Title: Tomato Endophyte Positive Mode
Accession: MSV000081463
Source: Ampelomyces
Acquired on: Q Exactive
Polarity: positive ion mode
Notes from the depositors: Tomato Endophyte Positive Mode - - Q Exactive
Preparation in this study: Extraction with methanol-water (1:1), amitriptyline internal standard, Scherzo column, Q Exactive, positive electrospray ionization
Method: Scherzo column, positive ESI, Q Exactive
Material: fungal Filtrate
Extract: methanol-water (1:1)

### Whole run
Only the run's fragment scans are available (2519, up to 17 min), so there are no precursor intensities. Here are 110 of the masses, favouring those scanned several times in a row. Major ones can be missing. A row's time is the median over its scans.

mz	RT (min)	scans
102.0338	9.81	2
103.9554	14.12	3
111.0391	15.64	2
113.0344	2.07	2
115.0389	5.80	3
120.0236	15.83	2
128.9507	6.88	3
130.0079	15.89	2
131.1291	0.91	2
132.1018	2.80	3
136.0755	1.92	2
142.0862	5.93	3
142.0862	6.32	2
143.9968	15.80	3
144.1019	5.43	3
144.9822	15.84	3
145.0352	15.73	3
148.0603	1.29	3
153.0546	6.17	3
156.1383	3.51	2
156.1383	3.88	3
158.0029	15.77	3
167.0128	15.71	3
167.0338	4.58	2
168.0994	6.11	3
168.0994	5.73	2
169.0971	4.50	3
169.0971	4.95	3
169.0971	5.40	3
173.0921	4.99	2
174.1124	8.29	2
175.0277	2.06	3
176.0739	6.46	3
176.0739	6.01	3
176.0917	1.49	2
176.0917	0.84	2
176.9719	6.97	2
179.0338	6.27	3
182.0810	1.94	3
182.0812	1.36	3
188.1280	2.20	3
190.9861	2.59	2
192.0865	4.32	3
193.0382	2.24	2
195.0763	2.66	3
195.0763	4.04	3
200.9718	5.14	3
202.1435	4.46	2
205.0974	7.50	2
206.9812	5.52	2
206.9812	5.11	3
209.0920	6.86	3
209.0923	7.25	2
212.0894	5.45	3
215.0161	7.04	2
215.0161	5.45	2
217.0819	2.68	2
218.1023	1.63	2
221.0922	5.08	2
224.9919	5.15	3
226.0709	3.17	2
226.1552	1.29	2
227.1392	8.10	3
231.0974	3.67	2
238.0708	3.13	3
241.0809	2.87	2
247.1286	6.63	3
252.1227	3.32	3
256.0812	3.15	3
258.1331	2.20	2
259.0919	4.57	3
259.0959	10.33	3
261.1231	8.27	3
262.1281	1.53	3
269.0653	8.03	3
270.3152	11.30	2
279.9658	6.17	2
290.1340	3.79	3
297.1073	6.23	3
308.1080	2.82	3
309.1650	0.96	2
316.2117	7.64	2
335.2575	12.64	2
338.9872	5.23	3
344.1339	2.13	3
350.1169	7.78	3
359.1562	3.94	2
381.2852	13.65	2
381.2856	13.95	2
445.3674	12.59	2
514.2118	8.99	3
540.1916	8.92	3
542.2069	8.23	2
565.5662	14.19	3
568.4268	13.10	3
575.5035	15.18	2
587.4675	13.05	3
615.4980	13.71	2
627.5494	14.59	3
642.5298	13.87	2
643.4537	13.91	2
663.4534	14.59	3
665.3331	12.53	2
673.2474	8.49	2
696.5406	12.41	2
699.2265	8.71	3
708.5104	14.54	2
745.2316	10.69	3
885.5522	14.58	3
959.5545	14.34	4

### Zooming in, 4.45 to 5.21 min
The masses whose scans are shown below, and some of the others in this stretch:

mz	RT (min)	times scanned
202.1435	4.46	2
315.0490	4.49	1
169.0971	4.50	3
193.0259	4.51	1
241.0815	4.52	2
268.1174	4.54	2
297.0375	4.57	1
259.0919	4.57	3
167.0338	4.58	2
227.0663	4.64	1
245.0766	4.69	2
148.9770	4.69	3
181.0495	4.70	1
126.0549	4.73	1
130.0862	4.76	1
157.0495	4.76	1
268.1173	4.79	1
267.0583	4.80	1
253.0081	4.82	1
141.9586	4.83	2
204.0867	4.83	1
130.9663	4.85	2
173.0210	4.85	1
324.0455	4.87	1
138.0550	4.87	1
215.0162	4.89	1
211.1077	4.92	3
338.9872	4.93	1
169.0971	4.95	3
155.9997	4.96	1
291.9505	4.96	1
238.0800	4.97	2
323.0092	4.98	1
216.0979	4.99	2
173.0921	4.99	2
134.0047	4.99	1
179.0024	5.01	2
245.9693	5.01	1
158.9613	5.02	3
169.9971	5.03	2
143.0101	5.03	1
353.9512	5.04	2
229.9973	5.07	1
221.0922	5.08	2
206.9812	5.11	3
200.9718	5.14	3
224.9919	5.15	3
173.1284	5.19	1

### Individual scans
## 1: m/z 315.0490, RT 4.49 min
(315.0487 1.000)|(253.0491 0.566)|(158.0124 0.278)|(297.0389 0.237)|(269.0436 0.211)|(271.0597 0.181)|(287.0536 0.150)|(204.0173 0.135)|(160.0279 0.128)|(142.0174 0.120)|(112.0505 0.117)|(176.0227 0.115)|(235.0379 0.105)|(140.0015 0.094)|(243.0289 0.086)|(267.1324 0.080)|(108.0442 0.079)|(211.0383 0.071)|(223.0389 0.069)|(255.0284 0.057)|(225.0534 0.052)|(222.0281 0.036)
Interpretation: Likely metal adduct ion. (p = 0.56)

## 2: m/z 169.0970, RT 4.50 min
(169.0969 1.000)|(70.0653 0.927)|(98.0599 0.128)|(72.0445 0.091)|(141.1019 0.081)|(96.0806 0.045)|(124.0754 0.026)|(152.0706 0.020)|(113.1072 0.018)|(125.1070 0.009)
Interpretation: [M+H]+ of C8H12N2O2, probably Cyclo(-Ala-Pro), CC1N=C(O)C2CCCN2C1=O. (p = 0.71). Class: Carboxylic acids and derivatives.
Peak formulas, by exact mass:
  m/z 169.0969 C8H13N2O2+ (precursor)
  m/z 141.1019 C7H13N2O+
  m/z 98.0599 C5H8NO+
  m/z 96.0806 C6H10N+
  m/z 72.0445 C3H6NO+
  m/z 70.0653 C4H8N+ pyrrolinium (proline/pyrrolidine immonium)
Structure candidates for C8H12N2O2 [M+H]+, most likely first:
  Cyclo(-Ala-Pro), CC1N=C(O)C2CCCN2C1=O, p=0.71
  other, p=0.29

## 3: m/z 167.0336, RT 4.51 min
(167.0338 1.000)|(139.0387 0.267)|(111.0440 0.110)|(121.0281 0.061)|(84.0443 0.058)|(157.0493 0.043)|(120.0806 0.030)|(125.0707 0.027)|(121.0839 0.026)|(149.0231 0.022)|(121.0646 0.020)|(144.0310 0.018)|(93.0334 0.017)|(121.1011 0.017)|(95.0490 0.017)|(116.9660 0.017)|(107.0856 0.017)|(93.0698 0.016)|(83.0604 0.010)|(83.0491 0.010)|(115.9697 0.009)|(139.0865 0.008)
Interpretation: Mass differences fit CO to 139.0387, CH2O2 to 121.0281. By mass alone: 139.0387 C7H7O3+, 111.0440 C6H7O2+, 95.0490 C6H7O+, 93.0334 C6H5O+. No confident formula. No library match.

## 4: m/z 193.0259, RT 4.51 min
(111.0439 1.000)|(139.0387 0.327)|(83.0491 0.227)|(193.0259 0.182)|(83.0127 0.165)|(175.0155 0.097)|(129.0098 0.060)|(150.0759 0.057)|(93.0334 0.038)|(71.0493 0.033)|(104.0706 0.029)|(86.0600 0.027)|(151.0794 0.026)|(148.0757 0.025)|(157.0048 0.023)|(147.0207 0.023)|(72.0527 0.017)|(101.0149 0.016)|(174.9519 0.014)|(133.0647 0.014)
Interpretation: Likely formula C7H9ClO4 ([M+H]+, ion C7H10ClO4+). (p = 0.94).
Peak formulas, by exact mass:
  m/z 193.0259 C7H10ClO4+ (precursor)
  m/z 175.0155 C7H8ClO3+
  m/z 139.0387 C7H7O3+
  m/z 129.0098 C6H6ClO+
  m/z 111.0439 C6H7O2+
  m/z 83.0491 C5H7O+
  m/z 83.0127 C4H3O2+
Structure candidates for C7H9ClO4 [M+H]+, most likely first:
  6-chloro-4,5-dihydroxy-2-(hydroxymethyl)cyclohex-2-en-1-one, O=C1C(CO)=CC(O)C(O)C1Cl, p=0.04
  O=C1C=C(CO)C(O)C(O)C1Cl (in silico), p=0.03
  O=CC1=CC(O)C(O)C(O)C1Cl (in silico), p=0.03
  other, p=0.90

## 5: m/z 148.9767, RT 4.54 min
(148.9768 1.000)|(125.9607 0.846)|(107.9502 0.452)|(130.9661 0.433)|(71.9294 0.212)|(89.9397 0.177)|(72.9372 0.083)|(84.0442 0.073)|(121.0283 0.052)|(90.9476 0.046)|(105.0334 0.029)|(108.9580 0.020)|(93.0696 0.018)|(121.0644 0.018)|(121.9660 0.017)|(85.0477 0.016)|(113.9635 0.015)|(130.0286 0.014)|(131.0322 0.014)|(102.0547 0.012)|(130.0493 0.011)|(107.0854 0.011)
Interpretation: Likely iron adduct ion: FeC2H7NO3+. (p = 0.97)

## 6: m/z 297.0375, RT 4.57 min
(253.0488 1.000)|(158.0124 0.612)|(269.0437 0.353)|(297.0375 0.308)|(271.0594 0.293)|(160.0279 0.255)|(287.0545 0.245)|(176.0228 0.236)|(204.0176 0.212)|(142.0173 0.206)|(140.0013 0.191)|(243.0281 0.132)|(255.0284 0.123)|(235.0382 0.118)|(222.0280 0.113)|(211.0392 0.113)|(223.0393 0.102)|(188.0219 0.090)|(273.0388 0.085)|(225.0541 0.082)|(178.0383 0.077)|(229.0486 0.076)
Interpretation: Mass differences fit CO to 269.0437, CO2 to 253.0488. No confident formula. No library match.

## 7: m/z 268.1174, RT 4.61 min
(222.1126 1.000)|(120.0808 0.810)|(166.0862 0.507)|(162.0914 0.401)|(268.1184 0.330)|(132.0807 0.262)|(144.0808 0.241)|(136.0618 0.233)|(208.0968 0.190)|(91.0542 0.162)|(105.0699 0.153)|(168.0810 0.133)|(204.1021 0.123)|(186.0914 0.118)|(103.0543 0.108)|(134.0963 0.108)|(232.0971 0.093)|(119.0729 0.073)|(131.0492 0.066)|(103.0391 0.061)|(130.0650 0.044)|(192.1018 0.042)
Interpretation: Likely formula C13H17NO5 ([M+H]+, ion C13H18NO5+). (p = 0.95). Class: Carboxylic acids and derivatives.
Peak formulas, by exact mass:
  m/z 268.1184 C13H18NO5+ (precursor)
  m/z 232.0971 C13H14NO3+
  m/z 222.1126 C12H16NO3+
  m/z 208.0968 C11H14NO3+
  m/z 204.1021 C12H14NO2+
  m/z 192.1018 C11H14NO2+
  m/z 186.0914 C12H12NO+
  m/z 168.0810 C12H10N+
  m/z 166.0862 C9H12NO2+
  m/z 162.0914 C10H12NO+
  m/z 144.0808 C10H10N+
  m/z 134.0963 C9H12N+
  m/z 132.0807 C9H10N+
  m/z 131.0492 C9H7O+
  m/z 130.0650 C9H8N+
  m/z 120.0808 C8H10N+
  m/z 105.0699 C8H9+
  m/z 103.0543 C8H7+
  m/z 103.0391 C4H7O3+
  m/z 91.0542 C7H7+

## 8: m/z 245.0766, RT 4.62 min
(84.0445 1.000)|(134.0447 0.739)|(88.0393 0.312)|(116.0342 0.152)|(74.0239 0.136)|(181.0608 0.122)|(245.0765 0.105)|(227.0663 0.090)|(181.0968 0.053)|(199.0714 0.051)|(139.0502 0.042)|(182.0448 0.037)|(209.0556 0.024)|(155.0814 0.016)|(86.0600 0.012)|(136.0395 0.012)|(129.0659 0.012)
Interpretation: Tentatively PyroGlu-Asp, O=C(O)CC(NC(=O)C1CCC(=O)N1)C(=O)O or a related isomer (C9H12N2O6, [M+H]+). (p = 0.58).
Peak formulas, by exact mass:
  m/z 245.0765 C9H13N2O6+ (precursor)
  m/z 227.0663 C9H11N2O5+
  m/z 199.0714 C8H11N2O4+
  m/z 181.0608 C8H9N2O3+
  m/z 139.0502 C6H7N2O2+
  m/z 134.0447 C4H8NO4+
  m/z 116.0342 C4H6NO3+
  m/z 88.0393 C3H6NO2+
  m/z 84.0445 C4H6NO+
  m/z 74.0239 C2H4NO2+

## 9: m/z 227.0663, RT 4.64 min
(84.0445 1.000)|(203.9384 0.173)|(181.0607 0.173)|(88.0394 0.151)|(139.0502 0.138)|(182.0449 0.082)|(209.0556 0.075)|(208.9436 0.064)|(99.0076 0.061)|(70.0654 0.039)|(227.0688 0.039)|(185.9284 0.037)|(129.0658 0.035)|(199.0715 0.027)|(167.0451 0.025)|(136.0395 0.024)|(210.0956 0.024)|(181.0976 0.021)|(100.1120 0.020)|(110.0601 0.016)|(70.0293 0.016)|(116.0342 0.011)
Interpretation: Comes out with scan 8, and the two masses fit one molecule, C9H12N2O6, as [M+H]+ there and [M+H-H2O]+ here. So this ion is probably C9H11N2O5+.
Peak formulas, by exact mass:
  m/z 227.0688 C9H11N2O5+ (precursor)
  m/z 209.0556 C9H9N2O4+
  m/z 182.0449 C8H8NO4+
  m/z 181.0607 C8H9N2O3+
  m/z 139.0502 C6H7N2O2+
  m/z 99.0076 C4H3O3+
  m/z 88.0394 C3H6NO2+
  m/z 84.0445 C4H6NO+

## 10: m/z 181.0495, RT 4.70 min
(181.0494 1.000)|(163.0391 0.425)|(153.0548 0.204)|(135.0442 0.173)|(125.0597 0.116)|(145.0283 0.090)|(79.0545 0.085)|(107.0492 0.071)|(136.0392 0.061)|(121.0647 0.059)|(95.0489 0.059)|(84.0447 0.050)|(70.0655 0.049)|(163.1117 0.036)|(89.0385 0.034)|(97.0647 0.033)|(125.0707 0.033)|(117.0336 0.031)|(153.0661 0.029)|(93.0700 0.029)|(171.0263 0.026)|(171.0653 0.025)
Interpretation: The ion is best explained as C9H9O4+.
Peak formulas, by exact mass:
  m/z 181.0494 C9H9O4+ (precursor)
  m/z 163.0391 C9H7O3+
  m/z 153.0548 C8H9O3+
  m/z 145.0283 C9H5O2+
  m/z 135.0442 C8H7O2+
  m/z 125.0597 C7H9O2+
  m/z 117.0336 C8H5O+
  m/z 107.0492 C7H7O+
  m/z 97.0647 C6H9O+
  m/z 95.0489 C6H7O+
  m/z 93.0700 C7H9+
  m/z 89.0385 C7H5+
  m/z 79.0545 C6H7+

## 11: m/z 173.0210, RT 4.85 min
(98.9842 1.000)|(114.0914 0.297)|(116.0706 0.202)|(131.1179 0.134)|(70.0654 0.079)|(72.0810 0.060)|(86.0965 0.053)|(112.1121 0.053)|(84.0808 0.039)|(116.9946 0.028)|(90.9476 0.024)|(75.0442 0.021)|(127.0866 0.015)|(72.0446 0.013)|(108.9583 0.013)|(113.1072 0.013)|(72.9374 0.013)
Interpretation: Likely formula C3H9O6P ([M+H]+, ion C3H10O6P+). (p = 0.98).
Peak formulas, by exact mass:
  m/z 98.9842 H4O4P+
Structure candidates for C3H9O6P [M+H]+, most likely first:
  Glycerol 3-phosphate, O=P(O)(O)OCC(O)CO, p=0.18
  Glycerol 2-phosphate, O=P(O)(O)OC(CO)CO, p=0.13
  1,1-dihydroxypropan-2-yl dihydrogen phosphate, CC(OP(=O)(O)O)C(O)O, p=0.04
  1,2-dihydroxypropyl dihydrogen phosphate, CC(O)C(O)OP(=O)(O)O, p=0.04
  other, p=0.61

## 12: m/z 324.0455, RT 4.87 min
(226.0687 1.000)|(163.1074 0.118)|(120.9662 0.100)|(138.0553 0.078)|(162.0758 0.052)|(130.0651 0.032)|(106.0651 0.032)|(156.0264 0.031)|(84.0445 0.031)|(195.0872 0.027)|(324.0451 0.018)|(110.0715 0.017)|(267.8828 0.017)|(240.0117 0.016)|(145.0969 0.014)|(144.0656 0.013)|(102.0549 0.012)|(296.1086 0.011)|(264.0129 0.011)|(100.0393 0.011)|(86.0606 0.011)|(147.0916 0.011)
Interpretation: Likely formula C8H16NO9P ([M+Na]+, ion C8H16NNaO9P+). (p = 0.93).
Peak formulas, by exact mass:
  m/z 324.0451 C8H16NNaO9P+ (precursor)
  m/z 226.0687 C8H13NNaO5+
  m/z 162.0758 C6H12NO4+
  m/z 138.0553 C7H8NO2+
Structure candidates for C8H16NO9P [M+Na]+, most likely first:
  N-Acetyl-glucosamine 1-phosphate, CC(=O)NC1C(OP(=O)(O)O)OC(CO)C(O)C1O, p=0.24
  other, p=0.76

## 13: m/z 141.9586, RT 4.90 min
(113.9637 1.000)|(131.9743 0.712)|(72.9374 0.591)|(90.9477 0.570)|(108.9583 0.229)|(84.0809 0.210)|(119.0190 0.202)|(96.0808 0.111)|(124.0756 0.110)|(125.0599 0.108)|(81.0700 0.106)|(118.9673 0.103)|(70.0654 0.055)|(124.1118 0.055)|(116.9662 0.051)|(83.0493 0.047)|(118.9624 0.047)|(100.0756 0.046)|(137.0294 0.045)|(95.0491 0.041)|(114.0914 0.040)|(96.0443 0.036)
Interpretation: Likely inorganic or metal-containing ion. (p = 0.80)

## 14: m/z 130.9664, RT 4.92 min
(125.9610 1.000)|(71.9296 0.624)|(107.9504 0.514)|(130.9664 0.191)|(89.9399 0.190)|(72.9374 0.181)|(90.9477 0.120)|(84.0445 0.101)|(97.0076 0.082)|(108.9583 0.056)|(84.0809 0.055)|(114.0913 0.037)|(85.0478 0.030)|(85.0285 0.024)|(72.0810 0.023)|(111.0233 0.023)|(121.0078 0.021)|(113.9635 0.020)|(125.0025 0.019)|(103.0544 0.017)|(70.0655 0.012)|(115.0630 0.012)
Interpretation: Likely inorganic or metal-containing ion. (p = 0.80)

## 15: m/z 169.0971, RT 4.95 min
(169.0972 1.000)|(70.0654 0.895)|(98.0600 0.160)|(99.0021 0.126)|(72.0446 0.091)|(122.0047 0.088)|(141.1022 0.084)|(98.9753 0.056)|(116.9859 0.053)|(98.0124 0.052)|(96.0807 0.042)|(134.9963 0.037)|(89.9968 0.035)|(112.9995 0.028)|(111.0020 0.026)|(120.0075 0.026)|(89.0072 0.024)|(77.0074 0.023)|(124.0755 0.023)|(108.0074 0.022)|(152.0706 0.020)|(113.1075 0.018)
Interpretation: Likely formula C8H12N2O2 ([M+H]+, ion C8H13N2O2+). (p = 0.96). Class: Carboxylic acids and derivatives.
Peak formulas, by exact mass:
  m/z 169.0972 C8H13N2O2+ (precursor)
  m/z 141.1022 C7H13N2O+
  m/z 98.0600 C5H8NO+
  m/z 96.0807 C6H10N+
  m/z 72.0446 C3H6NO+
  m/z 70.0654 C4H8N+
Structure candidates for C8H12N2O2 [M+H]+, most likely first:
  Cyclo(-Ala-Pro), CC1N=C(O)C2CCCN2C1=O, p=0.49
  other, p=0.51

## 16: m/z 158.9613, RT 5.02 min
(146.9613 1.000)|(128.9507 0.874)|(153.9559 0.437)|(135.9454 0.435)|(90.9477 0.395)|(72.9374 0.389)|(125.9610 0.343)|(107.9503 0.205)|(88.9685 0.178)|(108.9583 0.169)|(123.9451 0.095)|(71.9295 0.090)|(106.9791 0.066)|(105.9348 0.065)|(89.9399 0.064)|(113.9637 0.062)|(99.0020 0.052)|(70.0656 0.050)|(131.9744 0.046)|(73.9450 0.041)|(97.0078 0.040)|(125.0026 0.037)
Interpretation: Likely salt cluster ion. (p = 0.80)

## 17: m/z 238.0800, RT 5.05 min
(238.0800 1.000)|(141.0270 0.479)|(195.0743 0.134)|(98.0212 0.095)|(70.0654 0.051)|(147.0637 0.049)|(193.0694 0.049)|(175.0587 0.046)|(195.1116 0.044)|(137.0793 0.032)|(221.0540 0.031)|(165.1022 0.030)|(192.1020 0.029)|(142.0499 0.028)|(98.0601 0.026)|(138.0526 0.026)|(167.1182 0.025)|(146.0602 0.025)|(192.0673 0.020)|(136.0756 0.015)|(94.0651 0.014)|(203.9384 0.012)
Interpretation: Likely formula C8H13N3O4 ([M+Na]+, ion C8H13N3NaO4+). (p = 0.93). Class: Carboxylic acids and derivatives. This ion alone may not settle the call.
Peak formulas, by exact mass:
  m/z 238.0800 C8H13N3NaO4+ (precursor)
  m/z 221.0540 C8H10N2NaO4+
  m/z 195.0743 C7H12N2NaO3+
  m/z 142.0499 C6H8NO3+
  m/z 141.0270 C3H6N2NaO3+
  m/z 138.0526 C5H9NNaO2+
  m/z 98.0601 C5H8NO+
  m/z 98.0212 C2H5NNaO2+
  m/z 70.0654 C4H8N+

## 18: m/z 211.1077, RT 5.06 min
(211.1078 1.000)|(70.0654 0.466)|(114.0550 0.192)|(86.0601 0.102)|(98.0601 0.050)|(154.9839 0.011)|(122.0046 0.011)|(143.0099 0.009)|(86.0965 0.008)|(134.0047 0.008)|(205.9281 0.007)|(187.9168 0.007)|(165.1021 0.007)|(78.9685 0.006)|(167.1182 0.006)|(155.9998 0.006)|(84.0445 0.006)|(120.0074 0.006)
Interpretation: Tentatively Cyclic-Pro-hyp, O=C1C2CC(O)CN2C(=O)C2CCCN12 or a related isomer (C10H14N2O3, [M+H]+). (p = 0.54). Class: Carboxylic acids and derivatives.
Peak formulas, by exact mass:
  m/z 211.1078 C10H15N2O3+ (precursor)
  m/z 114.0550 C5H8NO2+
  m/z 98.0601 C5H8NO+
  m/z 86.0601 C4H8NO+
  m/z 70.0654 C4H8N+

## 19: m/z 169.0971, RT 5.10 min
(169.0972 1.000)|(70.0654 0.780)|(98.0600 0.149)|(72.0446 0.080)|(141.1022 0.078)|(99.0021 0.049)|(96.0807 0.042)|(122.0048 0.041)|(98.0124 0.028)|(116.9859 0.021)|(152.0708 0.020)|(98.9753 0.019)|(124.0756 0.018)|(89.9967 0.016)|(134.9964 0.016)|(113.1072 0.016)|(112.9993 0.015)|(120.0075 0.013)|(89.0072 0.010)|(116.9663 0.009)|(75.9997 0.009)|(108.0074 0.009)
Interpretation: [M+H]+ of C8H12N2O2; best candidate, uncertain: Cyclo(-Ala-Pro), CC1N=C(O)C2CCCN2C1=O. (p = 0.70). Class: Carboxylic acids and derivatives.
Peak formulas, by exact mass:
  m/z 169.0972 C8H13N2O2+ (precursor)
  m/z 141.1022 C7H13N2O+
  m/z 98.0600 C5H8NO+
  m/z 96.0807 C6H10N+
  m/z 72.0446 C3H6NO+
  m/z 70.0654 C4H8N+
Structure candidates for C8H12N2O2 [M+H]+, most likely first:
  Cyclo(-Ala-Pro), CC1N=C(O)C2CCCN2C1=O, p=0.70
  other, p=0.30

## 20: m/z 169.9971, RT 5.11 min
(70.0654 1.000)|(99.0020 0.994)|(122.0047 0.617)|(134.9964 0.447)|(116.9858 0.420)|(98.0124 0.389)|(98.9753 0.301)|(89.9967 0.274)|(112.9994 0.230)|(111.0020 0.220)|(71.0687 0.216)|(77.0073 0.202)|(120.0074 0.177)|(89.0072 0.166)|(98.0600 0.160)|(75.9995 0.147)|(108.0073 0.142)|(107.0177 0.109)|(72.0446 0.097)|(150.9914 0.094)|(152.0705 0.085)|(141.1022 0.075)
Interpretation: No confident formula. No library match.

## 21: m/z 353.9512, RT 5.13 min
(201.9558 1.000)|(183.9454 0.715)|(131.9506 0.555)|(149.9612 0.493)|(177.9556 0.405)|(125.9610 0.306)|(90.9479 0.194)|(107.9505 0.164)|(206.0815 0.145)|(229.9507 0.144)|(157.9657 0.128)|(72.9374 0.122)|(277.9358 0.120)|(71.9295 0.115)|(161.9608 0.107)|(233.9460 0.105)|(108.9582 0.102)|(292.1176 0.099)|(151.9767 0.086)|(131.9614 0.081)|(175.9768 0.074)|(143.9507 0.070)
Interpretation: Likely inorganic or metal-containing ion. (p = 0.80)

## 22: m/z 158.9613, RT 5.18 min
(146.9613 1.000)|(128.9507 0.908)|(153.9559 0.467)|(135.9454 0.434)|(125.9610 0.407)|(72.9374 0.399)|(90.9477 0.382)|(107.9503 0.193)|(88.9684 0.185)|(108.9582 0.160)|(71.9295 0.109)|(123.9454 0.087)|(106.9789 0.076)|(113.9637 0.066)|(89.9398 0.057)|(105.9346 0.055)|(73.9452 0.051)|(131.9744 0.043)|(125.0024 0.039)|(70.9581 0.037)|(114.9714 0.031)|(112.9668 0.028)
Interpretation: Likely salt cluster ion. (p = 0.80)

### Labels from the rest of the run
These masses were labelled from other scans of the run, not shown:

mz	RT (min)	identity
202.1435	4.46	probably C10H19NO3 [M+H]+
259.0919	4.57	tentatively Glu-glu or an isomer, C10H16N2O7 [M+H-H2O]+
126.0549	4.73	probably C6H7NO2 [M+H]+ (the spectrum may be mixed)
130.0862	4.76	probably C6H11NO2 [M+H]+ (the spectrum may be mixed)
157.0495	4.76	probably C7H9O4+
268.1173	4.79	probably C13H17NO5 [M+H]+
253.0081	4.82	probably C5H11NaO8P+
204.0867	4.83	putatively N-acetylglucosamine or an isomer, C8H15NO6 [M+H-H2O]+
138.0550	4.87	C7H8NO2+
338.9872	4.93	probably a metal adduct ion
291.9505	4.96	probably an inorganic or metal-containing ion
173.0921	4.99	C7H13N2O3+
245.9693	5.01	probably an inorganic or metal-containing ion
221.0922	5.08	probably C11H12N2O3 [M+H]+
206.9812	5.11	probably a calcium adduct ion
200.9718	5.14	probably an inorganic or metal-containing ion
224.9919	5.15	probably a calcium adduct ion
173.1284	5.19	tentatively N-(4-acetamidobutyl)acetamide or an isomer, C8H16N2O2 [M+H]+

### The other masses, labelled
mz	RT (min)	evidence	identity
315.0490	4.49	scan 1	probably a metal adduct ion
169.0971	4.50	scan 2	likely Cyclo(-Ala-Pro), C8H12N2O2 [M+H]+
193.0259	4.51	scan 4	probably C7H9ClO4 [M+H]+
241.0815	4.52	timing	probably [M+H-2H2O]+ of the molecule that gives 259.0919 (tentatively Glu-glu or an isomer)
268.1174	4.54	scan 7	probably C13H17NO5 [M+H]+
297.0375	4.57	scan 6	unlabelled
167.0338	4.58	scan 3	unlabelled
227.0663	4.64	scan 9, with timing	probably [M+H-H2O]+ of the molecule that gives 245.0766 (tentatively PyroGlu-Asp or an isomer)
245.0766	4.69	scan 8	tentatively PyroGlu-Asp or an isomer, C9H12N2O6 [M+H]+
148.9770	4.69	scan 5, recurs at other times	probably an iron adduct ion (perhaps background, or a peak's tail)
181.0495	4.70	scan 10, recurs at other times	C9H9O4+ (perhaps background, or a peak's tail)
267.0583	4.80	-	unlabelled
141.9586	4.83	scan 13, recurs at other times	probably an inorganic or metal-containing ion (perhaps background, or a peak's tail)
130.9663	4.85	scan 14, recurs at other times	probably an inorganic or metal-containing ion (perhaps background, or a peak's tail)
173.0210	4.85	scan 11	probably C3H9O6P [M+H]+
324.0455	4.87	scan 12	probably C8H16NO9P [M+Na]+
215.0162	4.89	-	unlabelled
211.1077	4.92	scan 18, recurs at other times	tentatively Cyclic-Pro-hyp or an isomer, C10H14N2O3 [M+H]+ (perhaps background, or a peak's tail)
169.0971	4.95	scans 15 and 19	tentatively Cyclo(-Ala-Pro), C8H12N2O2 [M+H]+
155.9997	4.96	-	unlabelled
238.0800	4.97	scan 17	probably C8H13N3O4 [M+Na]+
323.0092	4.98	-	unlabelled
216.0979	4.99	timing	probably [M+H]+ of the molecule that gives 238.0800 (C8H13N3O4)
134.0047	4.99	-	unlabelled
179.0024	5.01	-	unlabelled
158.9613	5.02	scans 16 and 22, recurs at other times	probably a salt cluster ion (perhaps background, or a peak's tail)
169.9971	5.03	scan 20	unlabelled
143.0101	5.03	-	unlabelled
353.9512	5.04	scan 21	probably an inorganic or metal-containing ion
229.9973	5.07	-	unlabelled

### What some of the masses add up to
- At 4.57 min, 2 masses probably come from one molecule, tentatively Glu-glu or an isomer (C10H16N2O7): 259.0919 [M+H-H2O]+ and 241.0815 [M+H-2H2O]+.
- At 4.69 min, 2 masses probably come from one molecule, tentatively PyroGlu-Asp or an isomer (C9H12N2O6): 245.0766 [M+H]+ and 227.0663 [M+H-H2O]+.
- At 4.97 min, 2 masses probably come from one molecule, C8H13N3O4: 238.0800 [M+Na]+ and 216.0979 [M+H]+.